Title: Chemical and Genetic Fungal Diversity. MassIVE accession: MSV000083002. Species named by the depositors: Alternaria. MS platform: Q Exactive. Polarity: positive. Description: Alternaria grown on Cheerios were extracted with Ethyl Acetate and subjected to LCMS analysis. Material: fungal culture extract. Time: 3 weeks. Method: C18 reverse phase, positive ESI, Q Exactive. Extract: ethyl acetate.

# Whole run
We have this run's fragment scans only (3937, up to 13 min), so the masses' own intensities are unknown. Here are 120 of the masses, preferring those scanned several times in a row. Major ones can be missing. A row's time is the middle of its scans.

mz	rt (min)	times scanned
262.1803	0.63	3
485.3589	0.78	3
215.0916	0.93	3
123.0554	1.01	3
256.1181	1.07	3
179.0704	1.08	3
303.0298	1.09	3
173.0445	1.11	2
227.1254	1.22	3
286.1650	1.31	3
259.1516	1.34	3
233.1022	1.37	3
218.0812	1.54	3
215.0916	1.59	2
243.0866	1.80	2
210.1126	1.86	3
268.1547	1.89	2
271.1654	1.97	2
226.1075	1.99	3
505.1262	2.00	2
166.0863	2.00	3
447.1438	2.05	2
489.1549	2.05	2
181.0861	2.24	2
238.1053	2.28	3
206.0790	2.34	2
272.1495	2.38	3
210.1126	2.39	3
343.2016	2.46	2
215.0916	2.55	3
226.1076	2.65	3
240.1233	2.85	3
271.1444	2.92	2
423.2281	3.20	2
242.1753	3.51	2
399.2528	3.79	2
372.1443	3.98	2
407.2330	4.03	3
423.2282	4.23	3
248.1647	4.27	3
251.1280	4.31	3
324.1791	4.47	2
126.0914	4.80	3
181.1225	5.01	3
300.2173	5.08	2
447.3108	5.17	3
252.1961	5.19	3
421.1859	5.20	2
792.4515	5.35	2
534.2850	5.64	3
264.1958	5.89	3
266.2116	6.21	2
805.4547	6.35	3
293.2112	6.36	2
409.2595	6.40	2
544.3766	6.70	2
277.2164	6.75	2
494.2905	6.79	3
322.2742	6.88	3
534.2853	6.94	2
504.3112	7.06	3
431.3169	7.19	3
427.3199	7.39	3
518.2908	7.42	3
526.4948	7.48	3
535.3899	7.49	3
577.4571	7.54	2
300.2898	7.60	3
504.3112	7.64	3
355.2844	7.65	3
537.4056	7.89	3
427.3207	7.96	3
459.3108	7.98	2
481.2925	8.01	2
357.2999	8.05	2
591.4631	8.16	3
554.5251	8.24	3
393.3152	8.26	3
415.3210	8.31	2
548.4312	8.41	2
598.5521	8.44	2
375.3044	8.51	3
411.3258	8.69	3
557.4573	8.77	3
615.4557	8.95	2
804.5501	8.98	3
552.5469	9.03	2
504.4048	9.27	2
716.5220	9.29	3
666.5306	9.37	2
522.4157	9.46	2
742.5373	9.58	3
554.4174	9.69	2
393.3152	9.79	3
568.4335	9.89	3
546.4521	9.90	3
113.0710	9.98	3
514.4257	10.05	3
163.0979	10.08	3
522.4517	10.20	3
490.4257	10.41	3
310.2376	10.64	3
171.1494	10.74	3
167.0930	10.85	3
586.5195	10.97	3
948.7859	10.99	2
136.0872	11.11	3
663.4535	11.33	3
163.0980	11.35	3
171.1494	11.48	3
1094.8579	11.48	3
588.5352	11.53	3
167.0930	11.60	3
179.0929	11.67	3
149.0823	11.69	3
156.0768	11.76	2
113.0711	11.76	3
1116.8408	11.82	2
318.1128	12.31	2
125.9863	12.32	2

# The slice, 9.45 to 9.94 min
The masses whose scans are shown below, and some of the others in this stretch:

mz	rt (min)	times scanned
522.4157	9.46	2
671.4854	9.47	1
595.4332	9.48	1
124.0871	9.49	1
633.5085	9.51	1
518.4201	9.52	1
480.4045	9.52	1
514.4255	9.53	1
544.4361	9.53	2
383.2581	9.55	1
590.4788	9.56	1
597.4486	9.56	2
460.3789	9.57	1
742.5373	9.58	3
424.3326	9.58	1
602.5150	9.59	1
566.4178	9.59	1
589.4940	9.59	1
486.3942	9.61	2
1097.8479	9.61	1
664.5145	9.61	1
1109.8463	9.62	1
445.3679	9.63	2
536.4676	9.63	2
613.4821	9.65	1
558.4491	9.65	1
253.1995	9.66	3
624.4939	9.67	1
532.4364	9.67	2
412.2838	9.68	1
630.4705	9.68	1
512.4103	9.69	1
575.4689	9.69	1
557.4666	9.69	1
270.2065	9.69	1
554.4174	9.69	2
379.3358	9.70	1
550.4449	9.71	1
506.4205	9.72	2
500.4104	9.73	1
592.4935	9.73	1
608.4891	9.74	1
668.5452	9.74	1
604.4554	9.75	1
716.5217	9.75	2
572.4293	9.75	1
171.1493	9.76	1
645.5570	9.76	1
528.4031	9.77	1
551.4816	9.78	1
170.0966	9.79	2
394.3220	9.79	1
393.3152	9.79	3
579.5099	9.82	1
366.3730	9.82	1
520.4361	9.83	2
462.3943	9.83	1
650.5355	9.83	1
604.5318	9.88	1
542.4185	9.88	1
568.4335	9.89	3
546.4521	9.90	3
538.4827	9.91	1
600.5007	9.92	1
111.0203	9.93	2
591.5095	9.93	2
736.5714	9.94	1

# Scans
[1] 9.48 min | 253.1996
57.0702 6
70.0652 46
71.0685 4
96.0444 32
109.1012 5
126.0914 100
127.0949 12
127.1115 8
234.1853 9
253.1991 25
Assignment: Ion formula C15H26NO2+; adduct and structure open. The selected precursor is its M+1 isotope peak.

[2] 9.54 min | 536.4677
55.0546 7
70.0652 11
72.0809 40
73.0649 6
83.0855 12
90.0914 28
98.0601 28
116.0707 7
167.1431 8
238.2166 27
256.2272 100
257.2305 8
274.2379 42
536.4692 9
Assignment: Likely formula C33H61NO4 ([M+H]+, ion C33H62NO4+). Class: Fatty Acyls.
Annotated peaks:
55.0546: C4H7+
70.0652: C4H8N+
72.0809: C4H10N+
73.0649: C4H9O+
83.0855: C6H11+
90.0914: C4H12NO+
98.0601: C5H8NO+
116.0707: C5H10NO2+
167.1431: C11H19O+
238.2166: C15H28NO+
256.2272: C15H30NO2+
274.2379: C15H32NO3+
536.4692: precursor

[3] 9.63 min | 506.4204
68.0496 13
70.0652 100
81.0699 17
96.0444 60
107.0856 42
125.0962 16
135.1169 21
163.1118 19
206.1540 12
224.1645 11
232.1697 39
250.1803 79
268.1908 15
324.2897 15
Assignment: Best ion formula, uncertain: C31H56NO4+.
Annotated peaks:
68.0496: C4H6N+
70.0652: C4H8N+
81.0699: C6H9+
96.0444: C5H6NO+
107.0856: C8H11+
125.0962: C8H13O+
135.1169: C10H15+
163.1118: C11H15O+
206.1540: C13H20NO+
224.1645: C13H22NO2+
232.1697: C15H22NO+
250.1803: C15H24NO2+
268.1908: C15H26NO3+
324.2897: C20H38NO2+

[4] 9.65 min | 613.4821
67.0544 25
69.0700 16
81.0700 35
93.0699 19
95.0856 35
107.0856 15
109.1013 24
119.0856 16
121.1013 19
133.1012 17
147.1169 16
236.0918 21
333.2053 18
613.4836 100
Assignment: Best ion formula, uncertain: C39H65O5+.
Annotated peaks:
67.0544: C5H7+
69.0700: C5H9+
81.0700: C6H9+
93.0699: C7H9+
95.0856: C7H11+
107.0856: C8H11+
109.1013: C8H13+
119.0856: C9H11+
121.1013: C9H13+
133.1012: C10H13+
147.1169: C11H15+
333.2053: C20H29O4+
613.4836: precursor

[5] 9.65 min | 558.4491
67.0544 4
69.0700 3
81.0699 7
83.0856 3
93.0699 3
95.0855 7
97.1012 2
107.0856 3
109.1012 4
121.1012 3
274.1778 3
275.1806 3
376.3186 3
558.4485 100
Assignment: Comes out with scan 2, and the two masses fit one molecule, C33H61NO4, as [M+H]+ there and [M+Na]+ here. From this scan alone: By mass alone: 121.1012 C9H13+, 109.1012 C8H13+, 107.0856 C8H11+, 97.1012 C7H13+, 95.0855 C7H11+, 93.0699 C7H9+, 83.0856 C6H11+, 81.0699 C6H9+, 69.0700 C5H9+, 67.0544 C5H7+. Ranked ion formulas (unconfirmed): C30H60N3O6+, score 0.09.

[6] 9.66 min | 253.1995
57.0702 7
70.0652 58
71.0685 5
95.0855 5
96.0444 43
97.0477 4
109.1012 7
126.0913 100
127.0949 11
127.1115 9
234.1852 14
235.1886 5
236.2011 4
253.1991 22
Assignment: Ion formula C15H26NO2+; adduct and structure open. The selected precursor is its M+1 isotope peak.

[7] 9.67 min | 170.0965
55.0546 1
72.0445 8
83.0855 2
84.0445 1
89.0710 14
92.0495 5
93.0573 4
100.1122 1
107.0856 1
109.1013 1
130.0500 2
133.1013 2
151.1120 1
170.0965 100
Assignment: Ion formula C12H12N+; adduct and structure open.

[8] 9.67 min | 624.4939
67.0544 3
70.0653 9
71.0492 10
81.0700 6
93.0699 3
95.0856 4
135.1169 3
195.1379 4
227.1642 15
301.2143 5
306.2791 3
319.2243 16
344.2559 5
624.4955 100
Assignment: Best ion formula, uncertain: C38H67NNaO4+. This ion alone may not settle the call.
Annotated peaks:
67.0544: C5H7+
70.0653: C4H8N+
71.0492: C4H7O+
81.0700: C6H9+
93.0699: C7H9+
95.0856: C7H11+
135.1169: C10H15+
195.1379: C12H19O2+
227.1642: C13H23O3+
301.2143: C18H30NaO2+
306.2791: C20H36NO+
319.2243: C18H32NaO3+
344.2559: C20H35NNaO2+
624.4955: precursor

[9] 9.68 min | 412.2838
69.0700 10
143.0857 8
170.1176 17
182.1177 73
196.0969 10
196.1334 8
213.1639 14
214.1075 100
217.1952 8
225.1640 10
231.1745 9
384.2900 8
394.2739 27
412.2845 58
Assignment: Ion formula C26H38NO3+; adduct and structure open. Class: Prenol lipids.
Annotated peaks:
69.0700: C5H9+
143.0857: C11H11+
170.1176: C9H16NO2+
182.1177: C10H16NO2+
196.0969: C10H14NO3+
196.1334: C11H18NO2+
213.1639: C16H21+
217.1952: C16H25+
225.1640: C17H21+
231.1745: C16H23O+
384.2900: C25H38NO2+
394.2739: C26H36NO2+
412.2845: precursor

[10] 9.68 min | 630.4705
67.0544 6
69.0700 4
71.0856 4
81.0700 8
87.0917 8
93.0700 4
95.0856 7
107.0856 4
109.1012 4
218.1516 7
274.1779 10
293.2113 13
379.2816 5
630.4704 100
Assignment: By mass alone: 109.1012 C8H13+, 107.0856 C8H11+, 95.0856 C7H11+, 93.0700 C7H9+, 87.0917 C4H11N2+, 81.0700 C6H9+, 71.0856 C5H11+, 69.0700 C5H9+, 67.0544 C5H7+. Ranked ion formulas (unconfirmed): C33H64N3O8+, score 0.08.

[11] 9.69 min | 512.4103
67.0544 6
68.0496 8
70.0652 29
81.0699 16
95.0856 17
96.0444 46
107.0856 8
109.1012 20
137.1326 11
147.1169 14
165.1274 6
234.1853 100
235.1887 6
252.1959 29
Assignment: Best ion formula, uncertain: C33H54NO3+.
Annotated peaks:
67.0544: C5H7+
68.0496: C4H6N+
70.0652: C4H8N+
81.0699: C6H9+
95.0856: C7H11+
96.0444: C5H6NO+
107.0856: C8H11+
109.1012: C8H13+
137.1326: C10H17+
147.1169: C11H15+
165.1274: C11H17O+
234.1853: C15H24NO+
252.1959: C15H26NO2+

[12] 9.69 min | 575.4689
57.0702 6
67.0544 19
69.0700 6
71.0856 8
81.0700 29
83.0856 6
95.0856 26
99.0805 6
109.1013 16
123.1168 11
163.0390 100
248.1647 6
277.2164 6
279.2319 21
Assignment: Best ion formula, uncertain: C36H63O5+. A better scan would help confirm this.
Annotated peaks:
57.0702: C4H9+
67.0544: C5H7+
69.0700: C5H9+
71.0856: C5H11+
81.0700: C6H9+
83.0856: C6H11+
95.0856: C7H11+
99.0805: C6H11O+
109.1013: C8H13+
123.1168: C9H15+
163.0390: C9H7O3+
277.2164: C18H29O2+
279.2319: C18H31O2+

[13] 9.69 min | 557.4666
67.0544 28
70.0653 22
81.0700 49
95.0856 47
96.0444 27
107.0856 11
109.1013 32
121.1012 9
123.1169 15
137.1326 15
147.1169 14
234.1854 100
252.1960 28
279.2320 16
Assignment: By mass alone: 147.1169 C11H15+, 137.1326 C10H17+, 123.1169 C9H15+, 121.1012 C9H13+, 109.1013 C8H13+, 107.0856 C8H11+, 96.0444 C5H6NO+, 95.0856 C7H11+, 81.0700 C6H9+, 70.0653 C4H8N+, 67.0544 C5H7+. Ranked ion formulas (unconfirmed): C35H61N2O3+, score 0.24.

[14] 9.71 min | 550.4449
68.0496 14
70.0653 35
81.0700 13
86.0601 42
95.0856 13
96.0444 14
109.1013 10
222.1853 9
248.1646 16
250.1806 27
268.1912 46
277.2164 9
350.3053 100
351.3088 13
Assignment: By mass alone: 109.1013 C8H13+, 96.0444 C5H6NO+, 95.0856 C7H11+, 86.0601 C4H8NO+, 81.0700 C6H9+, 70.0653 C4H8N+, 68.0496 C4H6N+.

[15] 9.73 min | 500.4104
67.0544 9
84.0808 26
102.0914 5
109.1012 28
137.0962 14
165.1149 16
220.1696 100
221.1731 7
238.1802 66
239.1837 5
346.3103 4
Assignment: Ranked ion formulas (unconfirmed): C32H54NO3+, score 0.89. Under C32H54NO3+: assigned product ions: 346.3103 C23H40NO+, 238.1802 C14H24NO2+, 220.1696 C14H22NO+, 137.0962 C9H13O+, 109.1012 C8H13+, 67.0544 C5H7+.

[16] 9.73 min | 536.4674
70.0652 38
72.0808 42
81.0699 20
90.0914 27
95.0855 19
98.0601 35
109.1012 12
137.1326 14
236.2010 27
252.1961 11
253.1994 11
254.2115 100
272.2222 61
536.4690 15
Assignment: Best ion formula, uncertain: C33H62NO4+.
Annotated peaks:
70.0652: C4H8N+
72.0808: C4H10N+
81.0699: C6H9+
90.0914: C4H12NO+
95.0855: C7H11+
98.0601: C5H8NO+
109.1012: C8H13+
137.1326: C10H17+
236.2010: C15H26NO+
252.1961: C15H26NO2+
254.2115: C15H28NO2+
272.2222: C15H30NO3+
536.4690: precursor

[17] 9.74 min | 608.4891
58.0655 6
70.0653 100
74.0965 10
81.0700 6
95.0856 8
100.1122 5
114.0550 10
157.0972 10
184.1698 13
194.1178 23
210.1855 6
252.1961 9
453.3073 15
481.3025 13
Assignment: By mass alone: 157.0972 C7H13N2O2+, 114.0550 C5H8NO2+, 95.0856 C7H11+, 81.0700 C6H9+, 74.0965 C4H12N+, 70.0653 C4H8N+, 58.0655 C3H8N+.

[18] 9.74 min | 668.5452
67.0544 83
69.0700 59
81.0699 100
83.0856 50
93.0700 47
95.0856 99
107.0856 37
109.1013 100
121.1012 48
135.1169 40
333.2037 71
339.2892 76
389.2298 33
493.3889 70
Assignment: Best ion formula, uncertain: C39H74NO7+.
Annotated peaks:
67.0544: C5H7+
69.0700: C5H9+
81.0699: C6H9+
83.0856: C6H11+
93.0700: C7H9+
95.0856: C7H11+
107.0856: C8H11+
109.1013: C8H13+
121.1012: C9H13+
135.1169: C10H15+
339.2892: C21H39O3+
493.3889: C30H53O5+

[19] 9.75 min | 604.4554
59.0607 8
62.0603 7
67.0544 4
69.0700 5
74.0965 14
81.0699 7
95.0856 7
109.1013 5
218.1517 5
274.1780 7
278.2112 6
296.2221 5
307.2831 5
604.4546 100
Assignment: Best ion formula, uncertain: C34H63NNaO6+. This ion alone may not settle the call.
Annotated peaks:
62.0603: C2H8NO+
67.0544: C5H7+
69.0700: C5H9+
74.0965: C4H12N+
81.0699: C6H9+
95.0856: C7H11+
109.1013: C8H13+
218.1517: C12H21NNaO+
274.1780: C15H25NNaO2+
278.2112: C17H28NO2+
296.2221: C17H30NO3+
604.4546: precursor

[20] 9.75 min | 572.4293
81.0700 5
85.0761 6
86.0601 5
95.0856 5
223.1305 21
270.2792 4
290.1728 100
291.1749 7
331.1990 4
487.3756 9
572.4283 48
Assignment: By mass alone: 85.0761 C4H9N2+, 81.0700 C6H9+.

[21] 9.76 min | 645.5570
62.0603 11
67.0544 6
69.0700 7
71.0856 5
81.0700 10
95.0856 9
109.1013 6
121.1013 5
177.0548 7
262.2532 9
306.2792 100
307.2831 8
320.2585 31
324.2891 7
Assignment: Ranked ion formulas (unconfirmed): C40H73N2O4+, score 0.70. Under C40H73N2O4+: assigned product ions: 324.2891 C20H38NO2+, 320.2585 C20H34NO2+, 306.2792 C20H36NO+, 262.2532 C18H32N+, 177.0548 C10H9O3+, 121.1013 C9H13+, 109.1013 C8H13+, 95.0856 C7H11+, 81.0700 C6H9+, 71.0856 C5H11+, 69.0700 C5H9+, 67.0544 C5H7+, 62.0603 C2H8NO+.

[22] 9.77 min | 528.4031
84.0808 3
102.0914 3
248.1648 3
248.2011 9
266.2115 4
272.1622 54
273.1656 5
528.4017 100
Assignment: By mass alone: 102.0914 C5H12NO+, 84.0808 C5H10N+. Ranked ion formulas (unconfirmed): C26H59NO7P+, score 0.48.

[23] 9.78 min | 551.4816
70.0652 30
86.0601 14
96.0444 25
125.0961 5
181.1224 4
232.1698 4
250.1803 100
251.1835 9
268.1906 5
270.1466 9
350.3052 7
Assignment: By mass alone: 125.0961 C8H13O+, 96.0444 C5H6NO+, 86.0601 C4H8NO+, 70.0652 C4H8N+.

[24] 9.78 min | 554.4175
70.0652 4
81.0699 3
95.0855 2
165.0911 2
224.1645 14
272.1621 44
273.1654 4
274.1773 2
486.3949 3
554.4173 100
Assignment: Ion formula C33H57NNaO4+; adduct and structure open. This ion alone may not settle the call.
Annotated peaks:
70.0652: C4H8N+
81.0699: C6H9+
95.0855: C7H11+
165.0911: C10H13O2+
224.1645: C13H22NO2+
272.1621: C15H23NNaO2+
274.1773: C15H25NNaO2+
486.3949: C31H52NO3+
554.4173: precursor

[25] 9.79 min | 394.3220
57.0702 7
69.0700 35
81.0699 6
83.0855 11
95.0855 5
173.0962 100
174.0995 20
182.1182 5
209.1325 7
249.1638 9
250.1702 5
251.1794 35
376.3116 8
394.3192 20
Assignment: By mass alone: 83.0855 C6H11+, 81.0699 C6H9+, 69.0700 C5H9+, 57.0702 C4H9+.

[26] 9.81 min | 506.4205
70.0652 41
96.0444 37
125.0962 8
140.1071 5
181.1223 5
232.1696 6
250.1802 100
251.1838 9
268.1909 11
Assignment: Best ion formula, uncertain: C31H56NO4+.
Annotated peaks:
70.0652: C4H8N+
96.0444: C5H6NO+
125.0962: C8H13O+
140.1071: C8H14NO+
181.1223: C11H17O2+
232.1696: C15H22NO+
250.1802: C15H24NO2+
268.1909: C15H26NO3+

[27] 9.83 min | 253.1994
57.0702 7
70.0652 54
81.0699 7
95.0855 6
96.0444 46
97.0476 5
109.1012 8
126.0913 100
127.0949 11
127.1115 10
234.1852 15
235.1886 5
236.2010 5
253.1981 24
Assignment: Ion formula C15H26NO2+; adduct and structure open. The selected precursor is its M+1 isotope peak.

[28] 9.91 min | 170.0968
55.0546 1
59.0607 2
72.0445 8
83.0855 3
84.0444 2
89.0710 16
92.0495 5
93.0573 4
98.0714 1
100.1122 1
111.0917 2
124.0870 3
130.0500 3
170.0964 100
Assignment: Ion formula C12H12N+; adduct and structure open.

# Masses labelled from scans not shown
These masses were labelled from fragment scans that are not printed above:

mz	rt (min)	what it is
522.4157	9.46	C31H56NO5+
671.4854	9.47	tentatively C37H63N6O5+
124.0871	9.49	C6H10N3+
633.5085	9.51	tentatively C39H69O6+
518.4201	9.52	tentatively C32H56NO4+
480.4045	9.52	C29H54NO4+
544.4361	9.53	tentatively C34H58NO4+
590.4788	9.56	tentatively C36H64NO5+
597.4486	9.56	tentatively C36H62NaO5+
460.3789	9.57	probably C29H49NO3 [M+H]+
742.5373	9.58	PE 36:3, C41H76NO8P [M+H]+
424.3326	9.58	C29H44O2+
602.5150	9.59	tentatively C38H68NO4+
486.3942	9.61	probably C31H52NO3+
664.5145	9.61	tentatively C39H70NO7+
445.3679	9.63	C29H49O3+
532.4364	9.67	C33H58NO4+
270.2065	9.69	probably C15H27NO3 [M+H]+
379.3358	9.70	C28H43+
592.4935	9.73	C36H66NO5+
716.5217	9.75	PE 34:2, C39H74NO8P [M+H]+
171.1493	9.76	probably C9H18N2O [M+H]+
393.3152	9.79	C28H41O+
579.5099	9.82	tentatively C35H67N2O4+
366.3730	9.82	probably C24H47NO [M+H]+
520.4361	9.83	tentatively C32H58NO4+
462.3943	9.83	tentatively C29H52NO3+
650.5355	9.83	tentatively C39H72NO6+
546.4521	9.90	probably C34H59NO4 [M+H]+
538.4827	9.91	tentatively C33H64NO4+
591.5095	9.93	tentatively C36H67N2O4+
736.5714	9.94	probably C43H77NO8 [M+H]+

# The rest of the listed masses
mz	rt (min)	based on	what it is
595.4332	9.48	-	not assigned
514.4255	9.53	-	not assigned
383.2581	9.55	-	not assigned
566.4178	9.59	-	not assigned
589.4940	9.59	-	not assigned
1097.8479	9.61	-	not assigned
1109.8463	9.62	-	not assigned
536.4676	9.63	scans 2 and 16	probably C33H61NO4 [M+H]+
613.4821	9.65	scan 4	tentatively C39H65O5+
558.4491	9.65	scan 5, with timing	probably [M+Na]+ of the molecule that gives 536.4676 (C33H61NO4)
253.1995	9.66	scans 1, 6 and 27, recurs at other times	perhaps an isotope peak of C15H26NO2+ (perhaps background, or a peak's tail)
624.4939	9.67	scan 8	tentatively C38H67NNaO4+
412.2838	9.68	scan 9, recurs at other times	C26H38NO3+ (perhaps background, or a peak's tail)
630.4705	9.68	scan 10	not assigned
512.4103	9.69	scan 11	tentatively C33H54NO3+
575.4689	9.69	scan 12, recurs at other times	tentatively C36H63O5+ (perhaps background, or a peak's tail)
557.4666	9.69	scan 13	not assigned
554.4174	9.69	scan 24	probably C33H57NNaO4+
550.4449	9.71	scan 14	not assigned
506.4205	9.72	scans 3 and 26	tentatively C31H56NO4+
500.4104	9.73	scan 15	not assigned
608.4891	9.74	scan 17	not assigned
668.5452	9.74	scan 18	tentatively C39H74NO7+
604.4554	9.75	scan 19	tentatively C34H63NNaO6+
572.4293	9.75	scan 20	not assigned
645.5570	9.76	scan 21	not assigned
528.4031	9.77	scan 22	not assigned
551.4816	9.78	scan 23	not assigned
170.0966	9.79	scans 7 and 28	probably C12H12N+
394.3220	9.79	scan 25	not assigned
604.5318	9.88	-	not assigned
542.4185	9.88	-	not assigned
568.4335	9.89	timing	probably [M+Na]+ of the molecule that gives 546.4521 (C34H59NO4)
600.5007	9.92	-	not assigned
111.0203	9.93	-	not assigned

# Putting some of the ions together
- At 9.63 min, 2 masses probably come from one molecule, C33H61NO4: 536.4676 [M+H]+ and 558.4491 [M+Na]+.
- At 9.90 min, 2 masses probably come from one molecule, C34H59NO4: 546.4521 [M+H]+ and 568.4335 [M+Na]+.